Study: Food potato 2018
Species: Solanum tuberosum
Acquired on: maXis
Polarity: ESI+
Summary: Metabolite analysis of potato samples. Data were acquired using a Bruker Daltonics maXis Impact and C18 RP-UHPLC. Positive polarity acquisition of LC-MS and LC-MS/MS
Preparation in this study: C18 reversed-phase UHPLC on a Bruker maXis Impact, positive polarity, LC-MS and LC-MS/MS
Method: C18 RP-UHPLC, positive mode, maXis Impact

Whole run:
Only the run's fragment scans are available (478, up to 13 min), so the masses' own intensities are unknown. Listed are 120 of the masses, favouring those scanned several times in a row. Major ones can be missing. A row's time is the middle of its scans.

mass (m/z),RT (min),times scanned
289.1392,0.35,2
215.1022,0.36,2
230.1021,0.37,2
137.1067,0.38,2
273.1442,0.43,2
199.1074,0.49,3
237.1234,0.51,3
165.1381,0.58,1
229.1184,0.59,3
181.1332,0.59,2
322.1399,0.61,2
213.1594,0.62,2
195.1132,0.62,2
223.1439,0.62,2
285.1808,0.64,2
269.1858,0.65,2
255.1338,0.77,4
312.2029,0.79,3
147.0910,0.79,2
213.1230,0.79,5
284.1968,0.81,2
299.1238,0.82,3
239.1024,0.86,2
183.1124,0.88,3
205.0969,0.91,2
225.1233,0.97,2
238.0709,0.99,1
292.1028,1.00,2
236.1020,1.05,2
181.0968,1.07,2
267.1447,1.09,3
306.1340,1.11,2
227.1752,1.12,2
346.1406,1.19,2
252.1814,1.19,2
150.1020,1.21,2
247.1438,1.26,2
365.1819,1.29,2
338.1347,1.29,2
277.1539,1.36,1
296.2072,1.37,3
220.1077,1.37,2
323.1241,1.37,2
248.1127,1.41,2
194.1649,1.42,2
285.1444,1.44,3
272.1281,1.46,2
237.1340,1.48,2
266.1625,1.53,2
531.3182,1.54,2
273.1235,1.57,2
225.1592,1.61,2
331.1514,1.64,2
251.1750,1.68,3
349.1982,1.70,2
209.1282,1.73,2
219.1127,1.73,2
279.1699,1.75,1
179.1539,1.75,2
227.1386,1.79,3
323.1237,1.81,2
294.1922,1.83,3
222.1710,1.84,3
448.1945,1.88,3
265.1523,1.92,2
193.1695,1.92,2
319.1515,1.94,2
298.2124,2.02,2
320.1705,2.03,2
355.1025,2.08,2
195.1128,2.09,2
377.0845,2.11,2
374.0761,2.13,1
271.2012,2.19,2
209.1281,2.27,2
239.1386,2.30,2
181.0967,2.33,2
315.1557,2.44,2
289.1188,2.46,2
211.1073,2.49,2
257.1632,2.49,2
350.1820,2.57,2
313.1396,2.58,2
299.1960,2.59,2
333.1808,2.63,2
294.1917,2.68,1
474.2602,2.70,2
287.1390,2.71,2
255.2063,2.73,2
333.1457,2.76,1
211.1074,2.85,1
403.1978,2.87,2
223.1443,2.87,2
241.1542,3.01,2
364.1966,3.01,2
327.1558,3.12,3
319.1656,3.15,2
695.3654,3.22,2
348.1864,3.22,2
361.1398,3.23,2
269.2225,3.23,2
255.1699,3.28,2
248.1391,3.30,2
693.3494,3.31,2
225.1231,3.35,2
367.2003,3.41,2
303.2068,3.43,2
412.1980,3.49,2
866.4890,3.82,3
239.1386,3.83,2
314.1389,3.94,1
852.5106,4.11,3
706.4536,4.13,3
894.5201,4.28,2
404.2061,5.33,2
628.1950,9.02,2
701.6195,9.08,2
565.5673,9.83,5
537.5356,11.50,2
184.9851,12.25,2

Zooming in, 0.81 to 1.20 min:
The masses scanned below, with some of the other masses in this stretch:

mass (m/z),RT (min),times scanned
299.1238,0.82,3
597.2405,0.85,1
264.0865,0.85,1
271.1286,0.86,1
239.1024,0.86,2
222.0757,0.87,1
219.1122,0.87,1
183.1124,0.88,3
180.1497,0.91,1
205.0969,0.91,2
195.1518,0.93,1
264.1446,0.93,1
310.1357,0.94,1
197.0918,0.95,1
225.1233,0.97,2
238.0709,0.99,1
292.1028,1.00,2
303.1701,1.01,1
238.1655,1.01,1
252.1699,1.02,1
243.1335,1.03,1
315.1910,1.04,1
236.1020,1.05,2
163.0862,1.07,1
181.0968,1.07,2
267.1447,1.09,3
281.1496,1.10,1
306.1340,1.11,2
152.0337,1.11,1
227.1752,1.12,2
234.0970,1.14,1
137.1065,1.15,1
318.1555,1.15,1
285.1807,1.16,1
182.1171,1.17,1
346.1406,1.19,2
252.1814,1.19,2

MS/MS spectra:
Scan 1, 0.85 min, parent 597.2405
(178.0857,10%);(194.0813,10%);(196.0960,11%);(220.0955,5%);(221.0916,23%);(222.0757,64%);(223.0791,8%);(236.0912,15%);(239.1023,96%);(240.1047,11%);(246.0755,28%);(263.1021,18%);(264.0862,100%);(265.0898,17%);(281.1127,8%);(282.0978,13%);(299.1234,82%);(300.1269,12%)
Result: Best ion formula, uncertain: C26H37N4O12+. Estimated probability 0.86.
Peaks: 178.0857 C10H12NO2+; 194.0813 C10H12NO3+; 196.0960 C10H14NO3+; 220.0955 C12H14NO3+; 221.0916 C11H13N2O3+; 222.0757 C11H12NO4+; 236.0912 C12H14NO4+; 239.1023 C11H15N2O4+; 246.0755 C13H12NO4+; 263.1021 C13H15N2O4+; 264.0862 C13H14NO5+; 281.1127 C13H17N2O5+; 282.0978 C13H16NO6+; 299.1234 C13H19N2O6+

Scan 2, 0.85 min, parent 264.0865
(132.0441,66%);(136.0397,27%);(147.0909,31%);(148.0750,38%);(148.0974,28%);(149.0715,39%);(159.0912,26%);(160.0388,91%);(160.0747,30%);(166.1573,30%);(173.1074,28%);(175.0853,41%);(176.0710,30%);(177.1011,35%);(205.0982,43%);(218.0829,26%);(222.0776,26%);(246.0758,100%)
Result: C13H14NO5+; most likely C13H13NO5 as [M+H]+. No structure assigned.

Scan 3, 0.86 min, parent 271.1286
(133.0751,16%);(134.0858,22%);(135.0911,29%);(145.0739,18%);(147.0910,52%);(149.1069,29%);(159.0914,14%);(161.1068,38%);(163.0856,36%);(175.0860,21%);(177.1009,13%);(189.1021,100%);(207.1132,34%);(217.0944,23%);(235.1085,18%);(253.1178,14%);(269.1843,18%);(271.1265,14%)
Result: C12H19N2O5+; most likely C12H18N2O5 as [M+H]+. No structure assigned. Estimated probability 0.97.
Peaks: 133.0751 C8H9N2+; 159.0914 C10H11N2+; 161.1068 C10H13N2+; 163.0856 C9H11N2O+; 175.0860 C10H11N2O+; 177.1009 C10H13N2O+; 189.1021 C11H13N2O+; 207.1132 C11H15N2O2+; 235.1085 C12H15N2O3+; 253.1178 C12H17N2O4+; 271.1265 C12H19N2O5+ (precursor)

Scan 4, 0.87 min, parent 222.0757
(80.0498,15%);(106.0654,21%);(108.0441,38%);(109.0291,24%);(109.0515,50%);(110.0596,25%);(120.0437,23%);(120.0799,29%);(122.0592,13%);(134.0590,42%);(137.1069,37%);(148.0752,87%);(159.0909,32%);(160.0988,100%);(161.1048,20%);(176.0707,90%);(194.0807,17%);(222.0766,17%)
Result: C11H12NO4+; most likely C11H11NO4 as [M+H]+. No structure assigned. Estimated probability 0.83.
Peaks: 80.0498 C5H6N+; 106.0654 C7H8N+; 108.0441 C6H6NO+; 109.0291 C6H5O2+; 110.0596 C6H8NO+; 120.0437 C7H6NO+; 120.0799 C8H10N+; 122.0592 C7H8NO+; 134.0590 C8H8NO+; 148.0752 C9H10NO+; 176.0707 C10H10NO2+; 194.0807 C10H12NO3+; 222.0766 C11H12NO4+ (precursor)
Ranked candidates for C11H11NO4 [M+H]+: 1-(4-hydroxyphenyl)-5-oxopyrrolidine-2-carboxylic acid, O=C(O)C1CCC(=O)N1c1ccc(O)cc1: 37%; other: 63%

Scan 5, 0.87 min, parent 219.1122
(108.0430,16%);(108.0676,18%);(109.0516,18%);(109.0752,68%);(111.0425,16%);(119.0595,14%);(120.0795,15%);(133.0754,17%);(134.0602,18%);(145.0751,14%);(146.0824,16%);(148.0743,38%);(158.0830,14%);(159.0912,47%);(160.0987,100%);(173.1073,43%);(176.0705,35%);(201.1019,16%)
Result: Composition C12H15N2O2+; not identified further. Estimated probability 0.99.
Peaks: 108.0430 C6H6NO+; 109.0752 C6H9N2+; 111.0425 C6H7O2+; 119.0595 C7H7N2+; 120.0795 C8H10N+; 133.0754 C8H9N2+; 134.0602 C8H8NO+; 145.0751 C9H9N2+; 148.0743 C9H10NO+; 159.0912 C10H11N2+; 173.1073 C11H13N2+; 176.0705 C10H10NO2+; 201.1019 C12H13N2O+

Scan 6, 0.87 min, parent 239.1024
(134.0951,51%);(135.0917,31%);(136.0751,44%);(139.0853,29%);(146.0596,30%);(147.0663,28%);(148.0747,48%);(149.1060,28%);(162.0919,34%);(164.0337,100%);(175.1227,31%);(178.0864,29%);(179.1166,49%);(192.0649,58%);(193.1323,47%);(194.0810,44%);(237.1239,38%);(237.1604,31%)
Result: C11H15N2O4+; most likely C11H14N2O4 as [M+H]+. No structure assigned. Estimated probability 0.76.
Peaks: 134.0951 C9H12N+; 136.0751 C8H10NO+; 139.0853 C7H11N2O+; 146.0596 C9H8NO+; 147.0663 C6H11O4+; 148.0747 C9H10NO+; 162.0919 C10H12NO+; 164.0337 C8H6NO3+; 178.0864 C10H12NO2+; 192.0649 C10H10NO3+; 194.0810 C10H12NO3+

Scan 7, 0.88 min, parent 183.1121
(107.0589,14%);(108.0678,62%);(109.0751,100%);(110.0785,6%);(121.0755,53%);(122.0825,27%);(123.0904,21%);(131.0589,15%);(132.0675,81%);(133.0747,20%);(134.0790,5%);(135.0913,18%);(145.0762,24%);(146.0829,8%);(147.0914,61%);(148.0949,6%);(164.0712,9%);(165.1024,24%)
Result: C9H15N2O2+; most likely C9H14N2O2 as [M+H]+. No structure assigned. Estimated probability 0.98.
Peaks: 107.0589 C6H7N2+; 109.0751 C6H9N2+; 121.0755 C7H9N2+; 123.0904 C7H11N2+; 131.0589 C8H7N2+; 133.0747 C8H9N2+; 165.1024 C9H13N2O+

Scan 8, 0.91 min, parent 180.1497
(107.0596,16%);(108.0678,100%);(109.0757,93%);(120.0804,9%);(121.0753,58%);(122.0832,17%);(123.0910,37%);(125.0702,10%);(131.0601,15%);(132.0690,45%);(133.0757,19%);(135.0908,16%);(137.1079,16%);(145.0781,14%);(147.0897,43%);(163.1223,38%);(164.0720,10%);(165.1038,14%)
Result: C10H18N3+; most likely C10H17N3 as [M+H]+. No structure assigned. Estimated probability 0.83.
Peaks: 107.0596 C6H7N2+; 109.0757 C6H9N2+; 120.0804 C8H10N+; 121.0753 C7H9N2+; 123.0910 C7H11N2+; 137.1079 C8H13N2+; 163.1223 C10H15N2+

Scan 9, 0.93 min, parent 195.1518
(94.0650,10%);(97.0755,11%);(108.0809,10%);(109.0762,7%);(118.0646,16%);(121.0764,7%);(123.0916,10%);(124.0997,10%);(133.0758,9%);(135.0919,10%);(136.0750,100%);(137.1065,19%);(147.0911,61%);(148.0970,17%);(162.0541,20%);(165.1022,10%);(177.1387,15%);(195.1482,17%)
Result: Composition C11H19N2O+; not identified further. Estimated probability 0.91.
Peaks: 94.0650 C6H8N+; 97.0755 C5H9N2+; 108.0809 C7H10N+; 109.0762 C6H9N2+; 118.0646 C8H8N+; 121.0764 C7H9N2+; 123.0916 C7H11N2+; 133.0758 C8H9N2+; 136.0750 C8H10NO+; 137.1065 C8H13N2+; 165.1022 C9H13N2O+; 177.1387 C11H17N2+; 195.1482 C11H19N2O+ (precursor)

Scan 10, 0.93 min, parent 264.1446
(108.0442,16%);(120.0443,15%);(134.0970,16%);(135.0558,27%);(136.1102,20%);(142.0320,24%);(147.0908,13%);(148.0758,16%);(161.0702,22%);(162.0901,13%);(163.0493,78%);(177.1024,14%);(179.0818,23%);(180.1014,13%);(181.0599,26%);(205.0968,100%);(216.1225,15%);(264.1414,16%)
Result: Best ion formula, uncertain: C12H18N5O2+. Estimated probability 0.66.
Peaks: 108.0442 C6H6NO+; 120.0443 C7H6NO+; 134.0970 C9H12N+; 135.0558 C7H7N2O+; 136.1102 C9H14N+; 148.0758 C9H10NO+; 161.0702 C9H9N2O+; 162.0901 C10H12NO+; 163.0493 C8H7N2O2+; 177.1024 C10H13N2O+; 179.0818 C9H11N2O2+; 180.1014 C10H14NO2+; 205.0968 C11H13N2O2+; 216.1225 C11H14N5+

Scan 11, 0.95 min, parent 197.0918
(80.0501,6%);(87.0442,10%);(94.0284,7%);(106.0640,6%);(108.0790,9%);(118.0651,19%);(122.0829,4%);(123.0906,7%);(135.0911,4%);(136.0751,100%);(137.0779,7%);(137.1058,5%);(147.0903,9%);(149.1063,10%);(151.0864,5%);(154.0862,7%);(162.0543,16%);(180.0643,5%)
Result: C9H13N2O3+; most likely C9H12N2O3 as [M+H]+. No structure assigned. Estimated probability 0.89.
Peaks: 80.0501 C5H6N+; 87.0442 C4H7O2+; 94.0284 C5H4NO+; 106.0640 C7H8N+; 108.0790 C7H10N+; 118.0651 C8H8N+; 123.0906 C7H11N2+; 136.0751 C8H10NO+; 151.0864 C8H11N2O+; 154.0862 C8H12NO2+; 162.0543 C9H8NO2+; 180.0643 C9H10NO3+

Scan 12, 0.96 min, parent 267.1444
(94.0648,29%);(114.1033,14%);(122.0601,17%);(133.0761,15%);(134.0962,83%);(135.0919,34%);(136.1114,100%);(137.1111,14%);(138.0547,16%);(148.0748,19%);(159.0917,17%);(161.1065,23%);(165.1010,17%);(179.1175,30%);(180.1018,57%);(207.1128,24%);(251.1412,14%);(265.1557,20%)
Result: Best ion formula, uncertain: C12H19N4O3+. A better scan would help confirm this. Estimated probability 0.72.
Peaks: 94.0648 C6H8N+; 122.0601 C7H8NO+; 133.0761 C8H9N2+; 134.0962 C9H12N+; 136.1114 C9H14N+; 138.0547 C7H8NO2+; 148.0748 C9H10NO+; 159.0917 C10H11N2+; 161.1065 C10H13N2+; 165.1010 C9H13N2O+; 179.1175 C10H15N2O+; 180.1018 C10H14NO2+; 207.1128 C11H15N2O2+

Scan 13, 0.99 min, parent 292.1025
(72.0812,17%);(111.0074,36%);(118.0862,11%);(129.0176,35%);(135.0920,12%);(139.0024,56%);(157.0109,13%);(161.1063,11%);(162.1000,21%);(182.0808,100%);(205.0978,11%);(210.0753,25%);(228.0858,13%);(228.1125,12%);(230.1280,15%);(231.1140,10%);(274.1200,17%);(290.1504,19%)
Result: C11H18NO8+; most likely C11H17NO8 as [M+H]+. No structure assigned. A better scan would help confirm this. Estimated probability 0.73.
Peaks: 72.0812 C4H10N+; 111.0074 C5H3O3+; 118.0862 C5H12NO2+; 129.0176 C5H5O4+; 182.0808 C9H12NO3+; 210.0753 C10H12NO4+; 228.0858 C10H14NO5+
Ranked candidates for C11H17NO8 [M+H]+: CC(C)C(NC(=O)CC(O)(CC(=O)O)C(=O)O)C(=O)O (in silico): 7%; CC(C)C(NC(=O)C(O)(CC(=O)O)CC(=O)O)C(=O)O (in silico): 6%; other: 87%

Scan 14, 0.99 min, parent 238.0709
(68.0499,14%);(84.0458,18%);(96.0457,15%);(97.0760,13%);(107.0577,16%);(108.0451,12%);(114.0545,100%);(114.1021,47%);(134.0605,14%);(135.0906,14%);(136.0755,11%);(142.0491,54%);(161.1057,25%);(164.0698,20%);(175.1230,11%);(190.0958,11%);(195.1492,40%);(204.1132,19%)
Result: Tentatively O=C(CN1C(=O)CCC1C(=O)O)c1ccco1 or a related isomer (C11H11NO5, [M+H]+).

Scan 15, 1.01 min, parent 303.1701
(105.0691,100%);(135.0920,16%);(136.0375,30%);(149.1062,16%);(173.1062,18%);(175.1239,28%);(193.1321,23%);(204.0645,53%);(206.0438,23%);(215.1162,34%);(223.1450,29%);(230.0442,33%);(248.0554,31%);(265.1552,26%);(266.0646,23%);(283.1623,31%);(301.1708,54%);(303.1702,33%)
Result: Precursor loses HF to 283.1623.

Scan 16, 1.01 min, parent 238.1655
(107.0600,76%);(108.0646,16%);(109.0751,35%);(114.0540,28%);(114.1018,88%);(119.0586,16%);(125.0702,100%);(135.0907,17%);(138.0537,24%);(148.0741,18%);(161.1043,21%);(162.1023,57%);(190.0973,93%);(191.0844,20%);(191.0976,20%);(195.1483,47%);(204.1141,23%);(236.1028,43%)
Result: Not annotated.

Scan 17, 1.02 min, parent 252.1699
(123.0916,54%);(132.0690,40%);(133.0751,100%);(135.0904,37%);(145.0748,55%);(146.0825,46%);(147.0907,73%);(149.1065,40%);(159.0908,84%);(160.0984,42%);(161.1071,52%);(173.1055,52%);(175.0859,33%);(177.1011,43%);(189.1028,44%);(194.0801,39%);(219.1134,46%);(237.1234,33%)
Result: Candidate ion formulas, none certain: C13H22N3O2+, score 0.83. Top candidate: [M+H]+ of C13H21N3O2. Assuming C13H22N3O2+: fragment formulas: 189.1028 C11H13N2O+, 177.1011 C10H13N2O+, 175.0859 C10H11N2O+, 173.1055 C11H13N2+, 161.1071 C10H13N2+, 159.0908 C10H11N2+, 133.0751 C8H9N2+, 123.0916 C7H11N2+. Precursor loses C3H9NO2 to 161.1071.

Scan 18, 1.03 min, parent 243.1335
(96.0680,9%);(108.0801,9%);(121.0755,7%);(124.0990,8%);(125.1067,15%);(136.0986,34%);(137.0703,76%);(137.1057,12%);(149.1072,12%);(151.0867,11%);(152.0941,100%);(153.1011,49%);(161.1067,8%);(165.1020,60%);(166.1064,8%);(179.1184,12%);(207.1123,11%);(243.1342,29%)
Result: C11H19N2O4+; most likely C11H18N2O4 as [M+H]+. No structure assigned. Estimated probability 0.99.
Peaks: 108.0801 C7H10N+; 121.0755 C7H9N2+; 125.1067 C7H13N2+; 137.0703 C7H9N2O+; 137.1057 C8H13N2+; 151.0867 C8H11N2O+; 153.1011 C8H13N2O+; 161.1067 C10H13N2+; 165.1020 C9H13N2O+; 179.1184 C10H15N2O+; 207.1123 C11H15N2O2+; 243.1342 C11H19N2O4+ (precursor)

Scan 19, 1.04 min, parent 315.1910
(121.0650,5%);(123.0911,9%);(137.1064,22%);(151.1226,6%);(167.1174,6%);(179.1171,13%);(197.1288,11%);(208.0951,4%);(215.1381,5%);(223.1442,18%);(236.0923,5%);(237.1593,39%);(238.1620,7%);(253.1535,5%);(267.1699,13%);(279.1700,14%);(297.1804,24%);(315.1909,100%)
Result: C15H27N2O5+; most likely C15H26N2O5 as [M+H]+. No structure assigned. Estimated probability 0.77.
Peaks: 121.0650 C8H9O+; 123.0911 C7H11N2+; 137.1064 C8H13N2+; 151.1226 C9H15N2+; 167.1174 C9H15N2O+; 179.1171 C10H15N2O+; 197.1288 C10H17N2O2+; 215.1381 C10H19N2O3+; 223.1442 C12H19N2O2+; 237.1593 C13H21N2O2+; 253.1535 C13H21N2O3+; 267.1699 C14H23N2O3+; 279.1700 C15H23N2O3+; 297.1804 C15H25N2O4+; 315.1909 C15H27N2O5+ (precursor)

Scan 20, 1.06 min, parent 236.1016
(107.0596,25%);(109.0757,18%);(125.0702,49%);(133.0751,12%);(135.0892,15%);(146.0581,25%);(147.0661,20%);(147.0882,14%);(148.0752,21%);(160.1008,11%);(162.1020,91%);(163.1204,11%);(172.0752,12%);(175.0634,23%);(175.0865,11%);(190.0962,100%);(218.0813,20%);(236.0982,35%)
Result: Best ion formula, uncertain: C11H14N3O3+. Estimated probability 0.62.
Peaks: 107.0596 C6H7N2+; 109.0757 C6H9N2+; 125.0702 C6H9N2O+; 133.0751 C8H9N2+; 146.0581 C9H8NO+; 148.0752 C9H10NO+; 162.1020 C9H12N3+; 175.0865 C10H11N2O+; 190.0962 C10H12N3O+

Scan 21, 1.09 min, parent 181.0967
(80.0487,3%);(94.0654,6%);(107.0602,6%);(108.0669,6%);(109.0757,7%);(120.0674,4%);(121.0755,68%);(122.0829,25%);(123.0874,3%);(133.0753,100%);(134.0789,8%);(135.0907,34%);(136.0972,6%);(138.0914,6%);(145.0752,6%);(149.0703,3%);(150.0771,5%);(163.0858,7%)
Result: Composition C9H13N2O2+; not identified further. Estimated probability 1.00.
Peaks: 94.0654 C6H8N+; 107.0602 C6H7N2+; 109.0757 C6H9N2+; 121.0755 C7H9N2+; 133.0753 C8H9N2+; 138.0914 C8H12NO+; 145.0752 C9H9N2+; 163.0858 C9H11N2O+

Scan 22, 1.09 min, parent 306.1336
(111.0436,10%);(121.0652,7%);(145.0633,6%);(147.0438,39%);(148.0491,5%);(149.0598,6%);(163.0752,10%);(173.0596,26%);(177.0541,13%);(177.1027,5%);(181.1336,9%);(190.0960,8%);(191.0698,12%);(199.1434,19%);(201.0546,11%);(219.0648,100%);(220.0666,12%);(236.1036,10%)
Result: Best ion formula, uncertain: C16H20NO5+. Estimated probability 0.87.
Peaks: 111.0436 C6H7O2+; 121.0652 C8H9O+; 145.0633 C10H9O+; 147.0438 C9H7O2+; 149.0598 C9H9O2+; 163.0752 C10H11O2+; 173.0596 C11H9O2+; 177.0541 C10H9O3+; 191.0698 C11H11O3+; 201.0546 C12H9O3+; 219.0648 C12H11O4+

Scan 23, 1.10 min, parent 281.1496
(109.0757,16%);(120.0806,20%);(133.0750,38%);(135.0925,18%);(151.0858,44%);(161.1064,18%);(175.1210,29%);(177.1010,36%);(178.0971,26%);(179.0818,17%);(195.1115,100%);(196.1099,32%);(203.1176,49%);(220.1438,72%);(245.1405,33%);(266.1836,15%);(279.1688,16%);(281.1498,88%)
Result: Candidate ion formulas, none certain: C14H21N2O4+, score 0.88. Top candidate: [M+H]+ of C14H20N2O4. Assuming C14H21N2O4+: fragments: 203.1176 C12H15N2O+, 195.1115 C10H15N2O2+, 179.0818 C9H11N2O2+, 177.1010 C10H13N2O+, 175.1210 C11H15N2+, 161.1064 C10H13N2+, 151.0858 C8H11N2O+, 133.0750 C8H9N2+, 120.0806 C8H10N+, 109.0757 C6H9N2+.

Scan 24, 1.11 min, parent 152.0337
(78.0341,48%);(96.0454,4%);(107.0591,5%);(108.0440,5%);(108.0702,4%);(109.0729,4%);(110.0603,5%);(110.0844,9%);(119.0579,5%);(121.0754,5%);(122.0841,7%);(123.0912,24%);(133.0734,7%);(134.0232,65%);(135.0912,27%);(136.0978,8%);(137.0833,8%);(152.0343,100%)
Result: Best ion formula, uncertain: C7H6NO3+. Estimated probability 0.65.
Peaks: 78.0341 C5H4N+; 96.0454 C5H6NO+; 108.0440 C6H6NO+; 134.0232 C7H4NO2+; 152.0343 C7H6NO3+ (precursor)
Ranked candidates for C7H5NO3 [M+H]+: 2-oxoazepine-3-carboxylic acid, O=C(O)c1ccccnc1=O: 18%; 2-Nitrosobenzoic acid, O=Nc1ccccc1C(=O)O: 4%; other: 78%

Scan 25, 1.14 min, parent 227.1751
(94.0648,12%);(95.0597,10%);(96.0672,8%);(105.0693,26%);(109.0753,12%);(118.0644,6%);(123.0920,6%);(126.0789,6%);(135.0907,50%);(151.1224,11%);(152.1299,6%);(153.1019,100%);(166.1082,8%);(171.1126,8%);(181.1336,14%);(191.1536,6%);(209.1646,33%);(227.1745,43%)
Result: C12H23N2O2+; most likely C12H22N2O2 as [M+H]+. No structure assigned. Estimated probability 0.96.
Peaks: 94.0648 C6H8N+; 95.0597 C5H7N2+; 105.0693 C8H9+; 109.0753 C6H9N2+; 118.0644 C8H8N+; 123.0920 C7H11N2+; 151.1224 C9H15N2+; 153.1019 C8H13N2O+; 171.1126 C8H15N2O2+; 181.1336 C10H17N2O+; 191.1536 C12H19N2+; 209.1646 C12H21N2O+; 227.1745 C12H23N2O2+ (precursor)

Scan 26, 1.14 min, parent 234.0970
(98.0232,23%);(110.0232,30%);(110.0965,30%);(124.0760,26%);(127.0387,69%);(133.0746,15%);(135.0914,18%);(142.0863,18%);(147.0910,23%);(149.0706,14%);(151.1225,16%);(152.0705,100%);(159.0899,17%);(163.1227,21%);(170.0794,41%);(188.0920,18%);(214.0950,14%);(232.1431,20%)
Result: Best ion formula, uncertain: C9H16NO6+. Estimated probability 0.71.
Peaks: 98.0232 C4H4NO2+; 110.0232 C5H4NO2+; 110.0965 C7H12N+; 124.0760 C7H10NO+; 127.0387 C6H7O3+; 142.0863 C7H12NO2+; 152.0705 C8H10NO2+; 170.0794 C8H12NO3+; 188.0920 C8H14NO4+

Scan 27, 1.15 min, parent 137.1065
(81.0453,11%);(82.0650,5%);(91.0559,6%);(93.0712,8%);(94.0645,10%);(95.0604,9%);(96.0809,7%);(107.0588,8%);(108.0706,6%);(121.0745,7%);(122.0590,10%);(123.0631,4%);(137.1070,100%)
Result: Composition C8H13N2+; not identified further. Estimated probability 0.98.
Peaks: 81.0453 C4H5N2+; 82.0650 C5H8N+; 93.0712 C7H9+; 94.0645 C6H8N+; 95.0604 C5H7N2+; 96.0809 C6H10N+; 107.0588 C6H7N2+; 121.0745 C7H9N2+; 137.1070 C8H13N2+ (precursor)

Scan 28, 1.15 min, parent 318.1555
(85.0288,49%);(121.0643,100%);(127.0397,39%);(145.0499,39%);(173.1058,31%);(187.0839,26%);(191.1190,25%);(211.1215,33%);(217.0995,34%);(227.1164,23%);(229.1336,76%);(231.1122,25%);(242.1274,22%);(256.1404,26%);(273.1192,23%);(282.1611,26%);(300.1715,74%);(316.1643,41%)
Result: Best ion formula, uncertain: C14H24NO7+. A better scan would help confirm this.

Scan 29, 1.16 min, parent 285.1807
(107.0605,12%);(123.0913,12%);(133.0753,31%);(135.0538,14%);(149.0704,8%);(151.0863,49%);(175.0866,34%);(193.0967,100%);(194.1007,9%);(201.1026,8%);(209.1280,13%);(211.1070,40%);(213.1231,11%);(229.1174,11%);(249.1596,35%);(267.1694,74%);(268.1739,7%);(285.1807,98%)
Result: Best ion formula, uncertain: C14H25N2O4+. Estimated probability 0.70.
Peaks: 107.0605 C6H7N2+; 123.0913 C7H11N2+; 133.0753 C8H9N2+; 135.0538 C7H7N2O+; 149.0704 C8H9N2O+; 151.0863 C8H11N2O+; 201.1026 C12H13N2O+; 209.1280 C11H17N2O2+; 211.1070 C10H15N2O3+; 213.1231 C10H17N2O3+; 229.1174 C10H17N2O4+; 249.1596 C14H21N2O2+; 267.1694 C14H23N2O3+; 285.1807 C14H25N2O4+ (precursor)

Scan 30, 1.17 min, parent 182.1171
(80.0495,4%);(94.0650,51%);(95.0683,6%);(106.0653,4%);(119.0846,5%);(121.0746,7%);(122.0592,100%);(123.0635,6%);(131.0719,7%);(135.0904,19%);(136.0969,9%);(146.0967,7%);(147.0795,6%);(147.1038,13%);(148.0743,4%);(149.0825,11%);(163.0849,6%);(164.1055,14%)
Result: C10H16NO2+; most likely C10H15NO2 as [M+H]+. No structure assigned. Estimated probability 0.95.
Peaks: 80.0495 C5H6N+; 94.0650 C6H8N+; 119.0846 C9H11+; 122.0592 C7H8NO+; 146.0967 C10H12N+; 148.0743 C9H10NO+; 164.1055 C10H14NO+

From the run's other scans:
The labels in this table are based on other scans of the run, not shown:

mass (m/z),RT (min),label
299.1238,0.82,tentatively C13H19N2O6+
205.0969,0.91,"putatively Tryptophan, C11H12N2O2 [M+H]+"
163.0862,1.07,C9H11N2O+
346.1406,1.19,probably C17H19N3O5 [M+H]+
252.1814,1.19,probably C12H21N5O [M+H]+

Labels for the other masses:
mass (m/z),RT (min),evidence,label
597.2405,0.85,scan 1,tentatively C26H37N4O12+
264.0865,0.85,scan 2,probably C13H13NO5 [M+H]+
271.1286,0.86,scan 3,probably C12H18N2O5 [M+H]+
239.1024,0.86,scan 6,probably C11H14N2O4 [M+H]+
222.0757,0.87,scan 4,probably C11H11NO4 [M+H]+
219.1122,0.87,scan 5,C12H15N2O2+
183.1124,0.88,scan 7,probably C9H14N2O2 [M+H]+
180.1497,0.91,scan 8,probably C10H17N3 [M+H]+
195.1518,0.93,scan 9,C11H19N2O+
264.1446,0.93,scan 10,tentatively C12H18N5O2+
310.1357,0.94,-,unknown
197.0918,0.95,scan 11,probably C9H12N2O3 [M+H]+
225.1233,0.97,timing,probably [M+H-H2O]+ of the molecule that gives 243.1335 (C11H18N2O4)
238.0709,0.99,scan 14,"tentatively O=C(CN1C(=O)CCC1C(=O)O)c1ccco1 or an isomer, C11H11NO5 [M+H]+"
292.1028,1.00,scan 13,probably C11H17NO8 [M+H]+
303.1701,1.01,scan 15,unknown
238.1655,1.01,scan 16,unknown
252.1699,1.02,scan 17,unknown
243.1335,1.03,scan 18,probably C11H18N2O4 [M+H]+
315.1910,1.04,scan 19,probably C15H26N2O5 [M+H]+
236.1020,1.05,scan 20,tentatively C11H14N3O3+
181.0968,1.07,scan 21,C9H13N2O2+
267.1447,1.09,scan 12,tentatively C12H19N4O3+
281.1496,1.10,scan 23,unknown
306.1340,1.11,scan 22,tentatively C16H20NO5+
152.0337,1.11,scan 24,tentatively C7H6NO3+
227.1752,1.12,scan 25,probably C12H22N2O2 [M+H]+
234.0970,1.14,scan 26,tentatively C9H16NO6+
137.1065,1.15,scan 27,C8H13N2+
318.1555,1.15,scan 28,tentatively C14H24NO7+
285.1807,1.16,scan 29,tentatively C14H25N2O4+
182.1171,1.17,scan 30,probably C10H15NO2 [M+H]+

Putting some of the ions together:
- At 1.03 min, 2 masses probably come from one molecule, C11H18N2O4: 243.1335 [M+H]+ and 225.1233 [M+H-H2O]+.